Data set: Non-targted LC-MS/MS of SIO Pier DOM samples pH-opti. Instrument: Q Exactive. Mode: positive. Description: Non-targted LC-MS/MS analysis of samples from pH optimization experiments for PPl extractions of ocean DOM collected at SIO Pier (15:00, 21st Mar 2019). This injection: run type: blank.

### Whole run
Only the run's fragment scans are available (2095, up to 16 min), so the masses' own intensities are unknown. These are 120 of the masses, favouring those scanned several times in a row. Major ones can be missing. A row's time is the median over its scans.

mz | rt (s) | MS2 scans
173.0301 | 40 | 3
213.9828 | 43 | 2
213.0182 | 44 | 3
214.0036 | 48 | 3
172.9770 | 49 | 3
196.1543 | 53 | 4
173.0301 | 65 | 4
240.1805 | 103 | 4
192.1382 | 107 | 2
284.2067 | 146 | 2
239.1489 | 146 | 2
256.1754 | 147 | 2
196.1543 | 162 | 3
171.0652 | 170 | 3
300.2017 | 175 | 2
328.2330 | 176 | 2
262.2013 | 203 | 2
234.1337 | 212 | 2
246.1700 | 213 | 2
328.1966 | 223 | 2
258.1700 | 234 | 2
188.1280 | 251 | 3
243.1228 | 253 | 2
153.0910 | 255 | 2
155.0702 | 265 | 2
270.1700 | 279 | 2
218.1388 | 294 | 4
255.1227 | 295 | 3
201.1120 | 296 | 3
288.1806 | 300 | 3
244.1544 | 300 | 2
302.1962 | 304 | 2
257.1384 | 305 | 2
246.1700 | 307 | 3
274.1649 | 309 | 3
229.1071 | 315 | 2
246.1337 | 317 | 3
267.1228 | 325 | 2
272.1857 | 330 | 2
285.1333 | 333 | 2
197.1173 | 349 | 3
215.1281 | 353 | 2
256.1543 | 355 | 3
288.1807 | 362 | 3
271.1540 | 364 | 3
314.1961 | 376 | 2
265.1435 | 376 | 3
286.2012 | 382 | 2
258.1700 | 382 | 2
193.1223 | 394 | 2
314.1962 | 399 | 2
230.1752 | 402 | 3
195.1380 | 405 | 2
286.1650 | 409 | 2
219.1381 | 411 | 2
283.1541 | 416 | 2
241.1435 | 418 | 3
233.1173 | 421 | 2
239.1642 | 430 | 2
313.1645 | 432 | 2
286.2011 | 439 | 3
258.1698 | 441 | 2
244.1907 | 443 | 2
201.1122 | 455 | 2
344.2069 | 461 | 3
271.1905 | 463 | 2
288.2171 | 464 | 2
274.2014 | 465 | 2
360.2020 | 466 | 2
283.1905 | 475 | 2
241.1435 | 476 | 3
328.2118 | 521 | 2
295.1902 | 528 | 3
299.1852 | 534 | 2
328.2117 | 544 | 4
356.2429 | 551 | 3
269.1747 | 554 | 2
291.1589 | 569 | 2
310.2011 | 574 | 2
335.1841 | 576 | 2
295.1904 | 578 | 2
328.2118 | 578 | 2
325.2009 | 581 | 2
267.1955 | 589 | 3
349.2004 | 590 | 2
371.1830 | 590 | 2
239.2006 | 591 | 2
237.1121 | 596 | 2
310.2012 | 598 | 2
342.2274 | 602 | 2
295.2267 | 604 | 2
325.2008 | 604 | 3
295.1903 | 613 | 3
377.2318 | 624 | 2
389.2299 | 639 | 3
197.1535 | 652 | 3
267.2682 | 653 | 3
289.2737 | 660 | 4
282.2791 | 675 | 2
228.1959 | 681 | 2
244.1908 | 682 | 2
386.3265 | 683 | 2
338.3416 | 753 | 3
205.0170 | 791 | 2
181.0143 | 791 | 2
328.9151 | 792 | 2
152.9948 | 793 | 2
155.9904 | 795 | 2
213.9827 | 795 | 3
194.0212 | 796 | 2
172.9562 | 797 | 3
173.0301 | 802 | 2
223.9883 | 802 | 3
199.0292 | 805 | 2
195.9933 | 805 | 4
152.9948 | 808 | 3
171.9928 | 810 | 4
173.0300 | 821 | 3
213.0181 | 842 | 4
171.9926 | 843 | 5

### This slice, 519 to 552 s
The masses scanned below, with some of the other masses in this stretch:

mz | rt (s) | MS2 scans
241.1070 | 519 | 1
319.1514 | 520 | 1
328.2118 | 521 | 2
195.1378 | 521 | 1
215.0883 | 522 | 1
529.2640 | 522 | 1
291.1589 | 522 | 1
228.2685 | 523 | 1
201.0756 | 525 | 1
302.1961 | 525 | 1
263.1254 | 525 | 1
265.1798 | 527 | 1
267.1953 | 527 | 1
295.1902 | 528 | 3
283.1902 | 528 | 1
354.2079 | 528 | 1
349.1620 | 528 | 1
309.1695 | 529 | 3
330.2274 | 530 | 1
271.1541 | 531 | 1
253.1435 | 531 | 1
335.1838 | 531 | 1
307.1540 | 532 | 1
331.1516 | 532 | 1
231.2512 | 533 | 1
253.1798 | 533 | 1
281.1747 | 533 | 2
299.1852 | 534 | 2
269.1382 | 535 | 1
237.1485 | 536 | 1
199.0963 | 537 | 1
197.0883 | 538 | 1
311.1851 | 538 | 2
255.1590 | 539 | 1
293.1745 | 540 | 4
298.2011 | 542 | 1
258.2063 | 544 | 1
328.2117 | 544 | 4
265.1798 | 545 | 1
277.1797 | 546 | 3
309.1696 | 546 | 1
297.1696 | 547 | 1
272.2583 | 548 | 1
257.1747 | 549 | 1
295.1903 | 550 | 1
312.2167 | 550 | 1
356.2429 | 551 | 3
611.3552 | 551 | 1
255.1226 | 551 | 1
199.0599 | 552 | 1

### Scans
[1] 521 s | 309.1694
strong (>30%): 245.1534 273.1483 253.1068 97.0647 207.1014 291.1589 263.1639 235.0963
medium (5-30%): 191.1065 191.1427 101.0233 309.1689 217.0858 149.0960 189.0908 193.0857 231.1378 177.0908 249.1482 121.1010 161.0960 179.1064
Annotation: Composition C17H25O5+; not identified further. (p = 0.99).
Fragment ions:
97.0647 = C6H9O+
101.0233 = C4H5O3+
121.1010 = C9H13+
149.0960 = C10H13O+
161.0960 = C11H13O+
177.0908 = C11H13O2+
179.1064 = C11H15O2+
189.0908 = C12H13O2+
191.1065 = C12H15O2+
191.1427 = C13H19O+
193.0857 = C11H13O3+
207.1014 = C12H15O3+
231.1378 = C15H19O2+ (C2H6O3 lost)
235.0963 = C13H15O4+ (C4H10O lost)
245.1534 = C16H21O2+ (CH2O2 + H2O lost)
249.1482 = C15H21O3+ (C2H4O2 lost)
253.1068 = C13H17O5+ (C4H8 lost)
263.1639 = C16H23O3+ (CH2O2 lost)
273.1483 = C17H21O3+ (2 H2O lost)
291.1589 = C17H23O4+ (H2O lost)
309.1689 = C17H25O5+ precursor

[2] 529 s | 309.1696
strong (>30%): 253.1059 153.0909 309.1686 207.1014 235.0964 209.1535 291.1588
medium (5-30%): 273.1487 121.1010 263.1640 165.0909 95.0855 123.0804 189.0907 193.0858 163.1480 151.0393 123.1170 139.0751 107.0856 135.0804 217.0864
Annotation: Composition C17H25O5+; not identified further. (p = 0.99).
Fragment ions:
95.0855 = C7H11+
107.0856 = C8H11+
121.1010 = C9H13+
123.1170 = C9H15+
135.0804 = C9H11O+
139.0751 = C8H11O2+
151.0393 = C8H7O3+
153.0909 = C9H13O2+
163.1480 = C12H19+
165.0909 = C10H13O2+
189.0907 = C12H13O2+
193.0858 = C11H13O3+
207.1014 = C12H15O3+
209.1535 = C13H21O2+
235.0964 = C13H15O4+ (C4H10O lost)
253.1059 = C13H17O5+ (C4H8 lost)
263.1640 = C16H23O3+ (CH2O2 lost)
273.1487 = C17H21O3+ (2 H2O lost)
291.1588 = C17H23O4+ (H2O lost)
309.1686 = C17H25O5+ precursor

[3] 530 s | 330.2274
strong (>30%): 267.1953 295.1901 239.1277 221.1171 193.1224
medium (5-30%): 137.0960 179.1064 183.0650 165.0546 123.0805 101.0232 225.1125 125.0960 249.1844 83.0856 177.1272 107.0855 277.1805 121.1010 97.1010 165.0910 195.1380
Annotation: Ion C17H32NO5+, likely [M+NH4]+ of C17H28O5; structure open. (p = 0.94).
Fragment ions:
83.0856 = C6H11+
97.1010 = C7H13+
101.0232 = C4H5O3+
107.0855 = C8H11+
121.1010 = C9H13+
125.0960 = C8H13O+
137.0960 = C9H13O+
165.0546 = C9H9O3+
165.0910 = C10H13O2+
177.1272 = C12H17O+
179.1064 = C11H15O2+
195.1380 = C12H19O2+
249.1844 = C16H25O2+
267.1953 = C16H27O3+ (CH5NO2 lost)
277.1805 = C17H25O3+ (2 H2O + NH3 lost)
295.1901 = C17H27O4+ (H2O + NH3 lost)

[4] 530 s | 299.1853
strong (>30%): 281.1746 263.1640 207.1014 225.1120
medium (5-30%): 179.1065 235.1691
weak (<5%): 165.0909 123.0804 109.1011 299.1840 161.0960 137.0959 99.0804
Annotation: Ion C16H27O5+, likely [M+H]+ of C16H26O5; structure open. (p = 0.78).
Fragment ions:
179.1065 = C11H15O2+
225.1120 = C12H17O4+ (C4H10O lost)
235.1691 = C15H23O2+ (CH2O2 + H2O lost)
263.1640 = C16H23O3+ (2 H2O lost)
281.1746 = C16H25O4+ (H2O lost)
299.1840 = C16H27O5+ precursor

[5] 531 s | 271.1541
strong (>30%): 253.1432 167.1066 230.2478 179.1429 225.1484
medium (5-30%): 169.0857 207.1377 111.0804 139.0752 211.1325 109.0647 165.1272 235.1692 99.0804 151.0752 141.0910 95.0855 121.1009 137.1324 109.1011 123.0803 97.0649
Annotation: Ion C14H23O5+, likely [M+H]+ of C14H22O5; structure open. (p = 0.86).
Fragment ions:
95.0855 = C7H11+
97.0649 = C6H9O+
99.0804 = C6H11O+
109.0647 = C7H9O+
109.1011 = C8H13+
111.0804 = C7H11O+
121.1009 = C9H13+
137.1324 = C10H17+
139.0752 = C8H11O2+
141.0910 = C8H13O2+
151.0752 = C9H11O2+
165.1272 = C11H17O+
167.1066 = C10H15O2+
169.0857 = C9H13O3+
179.1429 = C12H19O+ (C2H4O4 lost)
207.1377 = C13H19O2+ (CH2O2 + H2O lost)
211.1325 = C12H19O3+ (C2H4O2 lost)
225.1484 = C13H21O3+ (CH2O2 lost)
253.1432 = C14H21O4+ (H2O lost)

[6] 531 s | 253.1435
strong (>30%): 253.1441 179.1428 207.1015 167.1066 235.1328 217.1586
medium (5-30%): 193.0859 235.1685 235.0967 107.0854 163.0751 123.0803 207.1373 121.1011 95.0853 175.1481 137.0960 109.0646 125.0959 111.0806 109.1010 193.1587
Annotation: Composition C14H21O4+; not identified further. (p = 0.99).
Fragment ions:
95.0853 = C7H11+
107.0854 = C8H11+
109.0646 = C7H9O+
109.1010 = C8H13+
111.0806 = C7H11O+
121.1011 = C9H13+
125.0959 = C8H13O+
137.0960 = C9H13O+
163.0751 = C10H11O2+ (C4H10O2 lost)
167.1066 = C10H15O2+ (C4H6O2 lost)
175.1481 = C13H19+ (CH2O4 lost)
179.1428 = C12H19O+ (C2H2O3 lost)
193.0859 = C11H13O3+ (C3H8O lost)
207.1015 = C12H15O3+ (C2H6O lost)
207.1373 = C13H19O2+ (CH2O2 lost)
235.1328 = C14H19O3+ (H2O lost)
253.1441 = C14H21O4+ precursor

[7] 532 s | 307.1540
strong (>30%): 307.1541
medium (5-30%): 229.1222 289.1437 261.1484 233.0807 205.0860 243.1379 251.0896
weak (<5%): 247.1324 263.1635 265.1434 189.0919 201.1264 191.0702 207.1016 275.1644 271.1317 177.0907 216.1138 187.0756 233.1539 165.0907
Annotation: Ion C17H23O5+, likely [M+H]+ of C17H22O5; structure open. (p = 0.77).
Fragment ions:
165.0907 = C10H13O2+
177.0907 = C11H13O2+
187.0756 = C12H11O2+
191.0702 = C11H11O3+
201.1264 = C14H17O+
205.0860 = C12H13O3+
207.1016 = C12H15O3+
229.1222 = C15H17O2+ (C2H6O3 lost)
233.0807 = C13H13O4+ (C4H10O lost)
233.1539 = C15H21O2+ (C2H2O3 lost)
243.1379 = C16H19O2+ (CH2O2 + H2O lost)
247.1324 = C15H19O3+ (C2H4O2 lost)
261.1484 = C16H21O3+ (CH2O2 lost)
263.1635 = C16H23O3+ (CO2 lost)
265.1434 = C15H21O4+ (C2H2O lost)
271.1317 = C17H19O3+ (2 H2O lost)
289.1437 = C17H21O4+ (H2O lost)
307.1541 = C17H23O5+ precursor

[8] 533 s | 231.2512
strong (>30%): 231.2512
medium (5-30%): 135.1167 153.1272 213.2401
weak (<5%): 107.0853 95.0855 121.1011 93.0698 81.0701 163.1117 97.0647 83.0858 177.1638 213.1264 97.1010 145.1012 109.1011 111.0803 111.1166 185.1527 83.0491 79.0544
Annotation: Precursor loses H2O to 213.2401.

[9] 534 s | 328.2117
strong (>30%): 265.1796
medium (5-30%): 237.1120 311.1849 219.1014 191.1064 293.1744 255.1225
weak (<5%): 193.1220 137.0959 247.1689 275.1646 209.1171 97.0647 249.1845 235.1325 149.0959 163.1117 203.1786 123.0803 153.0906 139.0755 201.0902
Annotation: Ion C17H30NO5+, likely [M+NH4]+ of C17H26O5; structure open. (p = 0.95).
Fragment ions:
255.1225 = C13H19O5+ (C4H11N lost)
265.1796 = C16H25O3+ (CH5NO2 lost)
293.1744 = C17H25O4+ (H2O + NH3 lost)
311.1849 = C17H27O5+ (NH3 lost)

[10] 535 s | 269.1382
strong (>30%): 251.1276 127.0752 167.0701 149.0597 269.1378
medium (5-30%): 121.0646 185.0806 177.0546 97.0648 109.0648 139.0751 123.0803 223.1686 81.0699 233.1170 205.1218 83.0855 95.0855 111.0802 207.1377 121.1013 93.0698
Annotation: Composition C14H21O5+; not identified further. (p = 1.00).
Fragment ions:
81.0699 = C6H9+
83.0855 = C6H11+
93.0698 = C7H9+
95.0855 = C7H11+
97.0648 = C6H9O+
109.0648 = C7H9O+
111.0802 = C7H11O+
121.0646 = C8H9O+
121.1013 = C9H13+
127.0752 = C7H11O2+
139.0751 = C8H11O2+
149.0597 = C9H9O2+
167.0701 = C9H11O3+
185.0806 = C9H13O4+ (C5H8O lost)
205.1218 = C13H17O2+ (CH2O2 + H2O lost)
207.1377 = C13H19O2+ (CH2O3 lost)
233.1170 = C14H17O3+ (2 H2O lost)
251.1276 = C14H19O4+ (H2O lost)
269.1378 = C14H21O5+ precursor

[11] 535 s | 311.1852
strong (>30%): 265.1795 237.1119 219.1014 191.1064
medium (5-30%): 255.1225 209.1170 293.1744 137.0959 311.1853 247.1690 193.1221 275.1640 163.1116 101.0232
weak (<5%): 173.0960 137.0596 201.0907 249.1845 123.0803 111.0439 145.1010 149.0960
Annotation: Composition C17H27O5+; not identified further. (p = 0.99).
Fragment ions:
101.0232 = C4H5O3+
137.0596 = C8H9O2+
137.0959 = C9H13O+
163.1116 = C11H15O+
191.1064 = C12H15O2+
193.1221 = C12H17O2+
209.1170 = C12H17O3+
237.1119 = C13H17O4+ (C4H10O lost)
247.1690 = C16H23O2+ (CH2O2 + H2O lost)
255.1225 = C13H19O5+ (C4H8 lost)
265.1795 = C16H25O3+ (CH2O2 lost)
275.1640 = C17H23O3+ (2 H2O lost)
293.1744 = C17H25O4+ (H2O lost)
311.1853 = C17H27O5+ precursor

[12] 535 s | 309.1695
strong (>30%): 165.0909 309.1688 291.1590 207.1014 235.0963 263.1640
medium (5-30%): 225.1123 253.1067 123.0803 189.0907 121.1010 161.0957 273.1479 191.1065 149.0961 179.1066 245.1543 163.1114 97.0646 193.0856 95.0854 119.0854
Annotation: Composition C17H25O5+; not identified further. (p = 0.99).
Fragment ions:
95.0854 = C7H11+
97.0646 = C6H9O+
119.0854 = C9H11+
121.1010 = C9H13+
149.0961 = C10H13O+
161.0957 = C11H13O+
163.1114 = C11H15O+
165.0909 = C10H13O2+
179.1066 = C11H15O2+
189.0907 = C12H13O2+
191.1065 = C12H15O2+
193.0856 = C11H13O3+
207.1014 = C12H15O3+
225.1123 = C12H17O4+ (C5H8O lost)
235.0963 = C13H15O4+ (C4H10O lost)
245.1543 = C16H21O2+ (CH2O2 + H2O lost)
253.1067 = C13H17O5+ (C4H8 lost)
263.1640 = C16H23O3+ (CH2O2 lost)
273.1479 = C17H21O3+ (2 H2O lost)
291.1590 = C17H23O4+ (H2O lost)
309.1688 = C17H25O5+ precursor

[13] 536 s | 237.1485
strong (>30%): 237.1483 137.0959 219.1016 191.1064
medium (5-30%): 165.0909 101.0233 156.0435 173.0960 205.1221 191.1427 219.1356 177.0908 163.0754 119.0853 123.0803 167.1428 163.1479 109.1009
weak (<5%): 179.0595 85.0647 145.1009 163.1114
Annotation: Composition C14H21O3+; not identified further. (p = 1.00).
Fragment ions:
85.0647 = C5H9O+
101.0233 = C4H5O3+
109.1009 = C8H13+
119.0853 = C9H11+
137.0959 = C9H13O+
145.1009 = C11H13+ (C3H8O3 lost)
163.0754 = C10H11O2+ (C4H10O lost)
163.1114 = C11H15O+ (C3H6O2 lost)
163.1479 = C12H19+ (C2H2O3 lost)
165.0909 = C10H13O2+ (C4H8O lost)
167.1428 = C11H19O+ (C3H2O2 lost)
173.0960 = C12H13O+
177.0908 = C11H13O2+ (C3H8O lost)
191.1064 = C12H15O2+ (C2H6O lost)
191.1427 = C13H19O+ (CH2O2 lost)
205.1221 = C13H17O2+ (CH4O lost)
237.1483 = C14H21O3+ precursor

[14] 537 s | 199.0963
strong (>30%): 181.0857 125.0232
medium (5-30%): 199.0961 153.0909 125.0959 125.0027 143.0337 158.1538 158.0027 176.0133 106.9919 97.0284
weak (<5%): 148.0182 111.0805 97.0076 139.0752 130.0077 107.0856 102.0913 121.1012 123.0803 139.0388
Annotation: Composition C10H15O4+; not identified further. (p = 1.00).
Fragment ions:
97.0284 = C5H5O2+
125.0232 = C6H5O3+ (C4H10O lost)
125.0959 = C8H13O+ (C2H2O3 lost)
143.0337 = C6H7O4+ (C4H8 lost)
153.0909 = C9H13O2+ (CH2O2 lost)
181.0857 = C10H13O3+ (H2O lost)
199.0961 = C10H15O4+ precursor

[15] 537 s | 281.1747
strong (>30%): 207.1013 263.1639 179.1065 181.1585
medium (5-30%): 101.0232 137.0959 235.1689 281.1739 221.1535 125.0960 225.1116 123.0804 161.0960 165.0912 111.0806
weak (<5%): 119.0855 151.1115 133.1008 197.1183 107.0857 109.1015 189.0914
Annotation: Composition C16H25O4+; not identified further. (p = 1.00).
Fragment ions:
101.0232 = C4H5O3+
111.0806 = C7H11O+
119.0855 = C9H11+
125.0960 = C8H13O+
133.1008 = C10H13+
137.0959 = C9H13O+
151.1115 = C10H15O+
161.0960 = C11H13O+
165.0912 = C10H13O2+
179.1065 = C11H15O2+
181.1585 = C12H21O+
207.1013 = C12H15O3+ (C4H10O lost)
221.1535 = C14H21O2+ (C2H4O2 lost)
225.1116 = C12H17O4+ (C4H8 lost)
235.1689 = C15H23O2+ (CH2O2 lost)
263.1639 = C16H23O3+ (H2O lost)
281.1739 = C16H25O4+ precursor

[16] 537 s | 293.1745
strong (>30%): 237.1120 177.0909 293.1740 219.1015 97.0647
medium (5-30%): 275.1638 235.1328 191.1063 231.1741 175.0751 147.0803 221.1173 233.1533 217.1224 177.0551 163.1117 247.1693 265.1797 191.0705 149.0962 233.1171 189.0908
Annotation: Composition C17H25O4+; not identified further. (p = 1.00).
Fragment ions:
97.0647 = C6H9O+
147.0803 = C10H11O+
149.0962 = C10H13O+
163.1117 = C11H15O+
175.0751 = C11H11O2+
177.0551 = C10H9O3+
177.0909 = C11H13O2+
189.0908 = C12H13O2+
191.0705 = C11H11O3+
191.1063 = C12H15O2+
217.1224 = C14H17O2+ (C3H8O2 lost)
219.1015 = C13H15O3+ (C4H10O lost)
221.1173 = C13H17O3+ (C4H8O lost)
231.1741 = C16H23O+ (CH2O3 lost)
233.1171 = C14H17O3+ (C3H8O lost)
233.1533 = C15H21O2+ (C2H4O2 lost)
235.1328 = C14H19O3+ (C3H6O lost)
237.1120 = C13H17O4+ (C4H8 lost)
247.1693 = C16H23O2+ (CH2O2 lost)
265.1797 = C16H25O3+ (CO lost)
275.1638 = C17H23O3+ (H2O lost)
293.1740 = C17H25O4+ precursor

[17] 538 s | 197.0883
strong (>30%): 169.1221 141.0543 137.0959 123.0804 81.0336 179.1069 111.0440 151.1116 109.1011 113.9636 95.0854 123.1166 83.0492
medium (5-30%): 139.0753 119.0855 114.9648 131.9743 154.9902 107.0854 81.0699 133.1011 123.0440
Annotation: Small ions: 151.1116 C10H15O+, 137.0959 C9H13O+, 133.1011 C10H13+, 123.1166 C9H15+, 119.0855 C9H11+, 83.0492 C5H7O+.

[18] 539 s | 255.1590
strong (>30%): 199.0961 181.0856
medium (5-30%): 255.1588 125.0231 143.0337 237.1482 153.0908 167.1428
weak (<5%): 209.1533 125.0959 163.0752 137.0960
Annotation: Ion C14H23O4+, likely [M+H]+ of C14H22O4; structure open. (p = 0.97).
Ranked candidates for C14H22O4 [M+H]+:
dibutyl hex-3-ynedioate, CCCCOC(=O)CC#CCC(=O)OCCCC, p=0.06
dibutyl 2,3-dimethylidenebutanedioate, C=C(C(=C)C(=O)OCCCC)C(=O)OCCCC, p=0.05
other, p=0.89
Fragment ions:
125.0231 = C6H5O3+
143.0337 = C6H7O4+
153.0908 = C9H13O2+
167.1428 = C11H19O+ (C3H4O3 lost)
181.0856 = C10H13O3+ (C4H10O lost)
199.0961 = C10H15O4+ (C4H8 lost)
209.1533 = C13H21O2+ (CH2O2 lost)
237.1482 = C14H21O3+ (H2O lost)
255.1588 = C14H23O4+ precursor

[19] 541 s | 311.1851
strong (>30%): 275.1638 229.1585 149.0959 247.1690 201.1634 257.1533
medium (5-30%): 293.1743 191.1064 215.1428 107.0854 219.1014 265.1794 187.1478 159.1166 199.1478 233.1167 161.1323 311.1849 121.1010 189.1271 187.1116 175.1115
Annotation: Level 3: related to the [M+H]+ ion of 5,8-Dihydroxy-3,5,8-trimethyl-4a,5,6,7,7a,8,9,9a-octahydroazuleno[6,5-b]furan-2(4H)-one, CC1=C2CC3C(CCC3(C)O)C(C)(O)CC2OC1=O, with +C2H4O (+44.0262 Da). Formula C17H26O5, [M+H]+. The link is tentative.
Fragment ions:
107.0854 = C8H11+
121.1010 = C9H13+
149.0959 = C10H13O+
159.1166 = C12H15+
161.1323 = C12H17+
175.1115 = C12H15O+
187.1478 = C14H19+
189.1271 = C13H17O+
191.1064 = C12H15O2+
215.1428 = C15H19O+
229.1585 = C16H21O+
233.1167 = C14H17O3+
247.1690 = C16H23O2+ (CH2O2 + H2O lost)
257.1533 = C17H21O2+ (3 H2O lost)
275.1638 = C17H23O3+ (2 H2O lost)
293.1743 = C17H25O4+ (H2O lost)
311.1849 = C17H27O5+ precursor

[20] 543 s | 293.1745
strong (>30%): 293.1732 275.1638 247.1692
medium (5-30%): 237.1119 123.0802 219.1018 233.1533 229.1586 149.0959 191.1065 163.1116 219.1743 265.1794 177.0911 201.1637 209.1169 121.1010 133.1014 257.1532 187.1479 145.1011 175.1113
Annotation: Level 3: related to the [M+H]+ ion of Terrecyclic Acid, C=C1C(=O)CC2C3CCC(C(=O)O)C12CC3(C)C, with +C2H4O (+44.0262 Da). Likely C17H24O4, observed as [M+H]+. The formula is firmer than the structure.
Fragment ions:
121.1010 = C9H13+
133.1014 = C10H13+
145.1011 = C11H13+
149.0959 = C10H13O+
163.1116 = C11H15O+
175.1113 = C12H15O+
177.0911 = C11H13O2+
187.1479 = C14H19+
191.1065 = C12H15O2+
209.1169 = C12H17O3+ (C5H8O lost)
219.1018 = C13H15O3+ (C4H10O lost)
219.1743 = C15H23O+ (C2H2O3 lost)
229.1586 = C16H21O+ (CH2O2 + H2O lost)
233.1533 = C15H21O2+ (C2H4O2 lost)
237.1119 = C13H17O4+ (C4H8 lost)
247.1692 = C16H23O2+ (CH2O2 lost)
257.1532 = C17H21O2+ (2 H2O lost)
265.1794 = C16H25O3+ (CO lost)
275.1638 = C17H23O3+ (H2O lost)
293.1732 = C17H25O4+ precursor

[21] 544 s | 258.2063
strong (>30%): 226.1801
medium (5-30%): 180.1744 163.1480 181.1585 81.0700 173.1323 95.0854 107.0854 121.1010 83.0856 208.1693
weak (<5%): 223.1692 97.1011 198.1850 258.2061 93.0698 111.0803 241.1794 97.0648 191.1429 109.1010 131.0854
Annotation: Composition C14H28NO3+; not identified further. (p = 1.00). Class: Fatty Acyls.
Fragment ions:
81.0700 = C6H9+
83.0856 = C6H11+
95.0854 = C7H11+
97.1011 = C7H13+
107.0854 = C8H11+
121.1010 = C9H13+
163.1480 = C12H19+
173.1323 = C13H17+
180.1744 = C12H22N+ (C2H6O3 lost)
181.1585 = C12H21O+ (C2H7NO2 lost)
208.1693 = C13H22NO+
223.1692 = C14H23O2+ (H2O + NH3 lost)
226.1801 = C13H24NO2+ (CH4O lost)
258.2061 = C14H28NO3+ precursor

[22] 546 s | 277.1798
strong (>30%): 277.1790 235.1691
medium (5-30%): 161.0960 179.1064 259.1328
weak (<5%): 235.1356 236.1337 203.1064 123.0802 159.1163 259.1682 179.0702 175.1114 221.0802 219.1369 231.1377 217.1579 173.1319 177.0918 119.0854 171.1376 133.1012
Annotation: Composition C17H25O3+; not identified further. (p = 1.00).
Fragment ions:
161.0960 = C11H13O+
179.1064 = C11H15O2+ (C6H10O lost)
235.1691 = C15H23O2+ (C2H2O lost)
277.1790 = C17H25O3+ precursor

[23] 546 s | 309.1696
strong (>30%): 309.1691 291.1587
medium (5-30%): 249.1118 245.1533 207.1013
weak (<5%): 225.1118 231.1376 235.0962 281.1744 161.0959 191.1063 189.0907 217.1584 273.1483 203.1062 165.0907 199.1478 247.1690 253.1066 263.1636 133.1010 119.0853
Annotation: Ion C17H25O5+, likely [M+H]+ of C17H24O5; structure open. (p = 0.98).
Fragment ions:
207.1013 = C12H15O3+
225.1118 = C12H17O4+ (C5H8O lost)
231.1376 = C15H19O2+ (C2H6O3 lost)
235.0962 = C13H15O4+ (C4H10O lost)
245.1533 = C16H21O2+ (CH2O2 + H2O lost)
249.1118 = C14H17O4+ (C3H8O lost)
291.1587 = C17H23O4+ (H2O lost)
309.1691 = C17H25O5+ precursor

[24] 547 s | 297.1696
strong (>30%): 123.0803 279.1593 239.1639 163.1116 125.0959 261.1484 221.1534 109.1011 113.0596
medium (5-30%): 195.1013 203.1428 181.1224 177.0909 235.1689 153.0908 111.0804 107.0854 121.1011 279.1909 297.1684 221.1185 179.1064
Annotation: Composition C16H25O5+; not identified further. (p = 0.97).
Fragment ions:
107.0854 = C8H11+
109.1011 = C8H13+
111.0804 = C7H11O+
113.0596 = C6H9O2+
121.1011 = C9H13+
125.0959 = C8H13O+
153.0908 = C9H13O2+
163.1116 = C11H15O+
177.0909 = C11H13O2+
179.1064 = C11H15O2+
181.1224 = C11H17O2+
195.1013 = C11H15O3+
203.1428 = C14H19O+ (C2H6O4 lost)
221.1534 = C14H21O2+ (C2H4O3 lost)
235.1689 = C15H23O2+ (CH2O3 lost)
239.1639 = C14H23O3+ (C2H2O2 lost)
261.1484 = C16H21O3+ (2 H2O lost)
279.1593 = C16H23O4+ (H2O lost)
297.1684 = C16H25O5+ precursor

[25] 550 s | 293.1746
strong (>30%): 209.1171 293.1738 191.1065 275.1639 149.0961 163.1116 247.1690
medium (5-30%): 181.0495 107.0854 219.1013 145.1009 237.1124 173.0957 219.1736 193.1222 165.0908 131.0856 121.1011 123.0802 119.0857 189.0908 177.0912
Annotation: Composition C17H25O4+; not identified further. (p = 1.00).
Fragment ions:
107.0854 = C8H11+
119.0857 = C9H11+
121.1011 = C9H13+
131.0856 = C10H11+
145.1009 = C11H13+
149.0961 = C10H13O+
163.1116 = C11H15O+
165.0908 = C10H13O2+
173.0957 = C12H13O+
177.0912 = C11H13O2+
181.0495 = C9H9O4+
189.0908 = C12H13O2+
191.1065 = C12H15O2+
193.1222 = C12H17O2+
209.1171 = C12H17O3+ (C5H8O lost)
219.1013 = C13H15O3+ (C4H10O lost)
219.1736 = C15H23O+ (C2H2O3 lost)
237.1124 = C13H17O4+ (C4H8 lost)
247.1690 = C16H23O2+ (CH2O2 lost)
275.1639 = C17H23O3+ (H2O lost)
293.1738 = C17H25O4+ precursor

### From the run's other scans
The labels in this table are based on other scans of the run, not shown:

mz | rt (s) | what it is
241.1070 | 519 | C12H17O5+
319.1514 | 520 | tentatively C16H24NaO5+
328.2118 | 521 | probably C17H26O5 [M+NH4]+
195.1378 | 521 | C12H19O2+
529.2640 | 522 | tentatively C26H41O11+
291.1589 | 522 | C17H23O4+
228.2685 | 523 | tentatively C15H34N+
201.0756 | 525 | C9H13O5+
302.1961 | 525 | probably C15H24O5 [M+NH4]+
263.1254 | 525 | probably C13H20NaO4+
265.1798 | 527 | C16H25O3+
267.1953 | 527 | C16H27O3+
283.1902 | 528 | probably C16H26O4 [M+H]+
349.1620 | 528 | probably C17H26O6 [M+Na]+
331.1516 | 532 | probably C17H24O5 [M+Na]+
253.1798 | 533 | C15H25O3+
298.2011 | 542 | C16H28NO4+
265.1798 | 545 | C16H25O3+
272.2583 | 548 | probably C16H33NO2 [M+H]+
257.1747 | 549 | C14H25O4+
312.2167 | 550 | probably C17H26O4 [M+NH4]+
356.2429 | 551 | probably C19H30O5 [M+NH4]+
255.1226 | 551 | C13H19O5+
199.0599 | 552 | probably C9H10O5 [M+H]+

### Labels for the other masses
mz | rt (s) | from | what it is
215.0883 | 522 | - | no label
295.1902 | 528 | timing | probably [M+H-H2O]+ of the molecule that gives 330.2274 (C17H28O5)
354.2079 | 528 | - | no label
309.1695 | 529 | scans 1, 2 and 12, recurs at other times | C17H25O5+ (perhaps background, or a peak's tail)
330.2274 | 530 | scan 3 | probably C17H28O5 [M+NH4]+
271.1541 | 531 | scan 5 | probably C14H22O5 [M+H]+
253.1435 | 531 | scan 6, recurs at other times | C14H21O4+ (perhaps background, or a peak's tail)
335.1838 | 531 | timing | probably [M+Na]+ of the molecule that gives 330.2274 (C17H28O5)
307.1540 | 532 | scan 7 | probably C17H22O5 [M+H]+
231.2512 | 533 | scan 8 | no label
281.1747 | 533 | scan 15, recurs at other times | C16H25O4+ (perhaps background, or a peak's tail)
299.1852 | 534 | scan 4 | probably C16H26O5 [M+H]+
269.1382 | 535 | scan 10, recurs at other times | C14H21O5+ (perhaps background, or a peak's tail)
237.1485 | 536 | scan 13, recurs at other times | C14H21O3+ (perhaps background, or a peak's tail)
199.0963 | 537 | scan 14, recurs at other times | C10H15O4+ (perhaps background, or a peak's tail)
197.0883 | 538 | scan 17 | no label
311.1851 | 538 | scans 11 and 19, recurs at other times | probably C17H26O5 [M+H]+ (perhaps background, or a peak's tail)
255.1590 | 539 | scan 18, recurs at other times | probably C14H22O4 [M+H]+ (perhaps background, or a peak's tail)
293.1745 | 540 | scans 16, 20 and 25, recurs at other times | probably C17H24O4 [M+H]+ (perhaps background, or a peak's tail)
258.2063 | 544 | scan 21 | C14H28NO3+
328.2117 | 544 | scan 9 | probably C17H26O5 [M+NH4]+
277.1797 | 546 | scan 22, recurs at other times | C17H25O3+ (perhaps background, or a peak's tail)
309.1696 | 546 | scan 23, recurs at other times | probably C17H24O5 [M+H]+ (perhaps background, or a peak's tail)
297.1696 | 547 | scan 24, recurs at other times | C16H25O5+ (perhaps background, or a peak's tail)
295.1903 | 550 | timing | probably [M+H]+ of the molecule that gives 312.2167 (C17H26O4)
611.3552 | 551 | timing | probably [2M+Na]+ of the molecule that gives 312.2167 (C17H26O4)

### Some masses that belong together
- At 530 s, 3 masses probably come from one molecule, C17H28O5: 330.2274 [M+NH4]+, 335.1838 [M+Na]+ and 295.1902 [M+H-H2O]+.
- At 550 s, 3 masses probably come from one molecule, C17H26O4: 312.2167 [M+NH4]+, 295.1903 [M+H]+ and 611.3552 [2M+Na]+.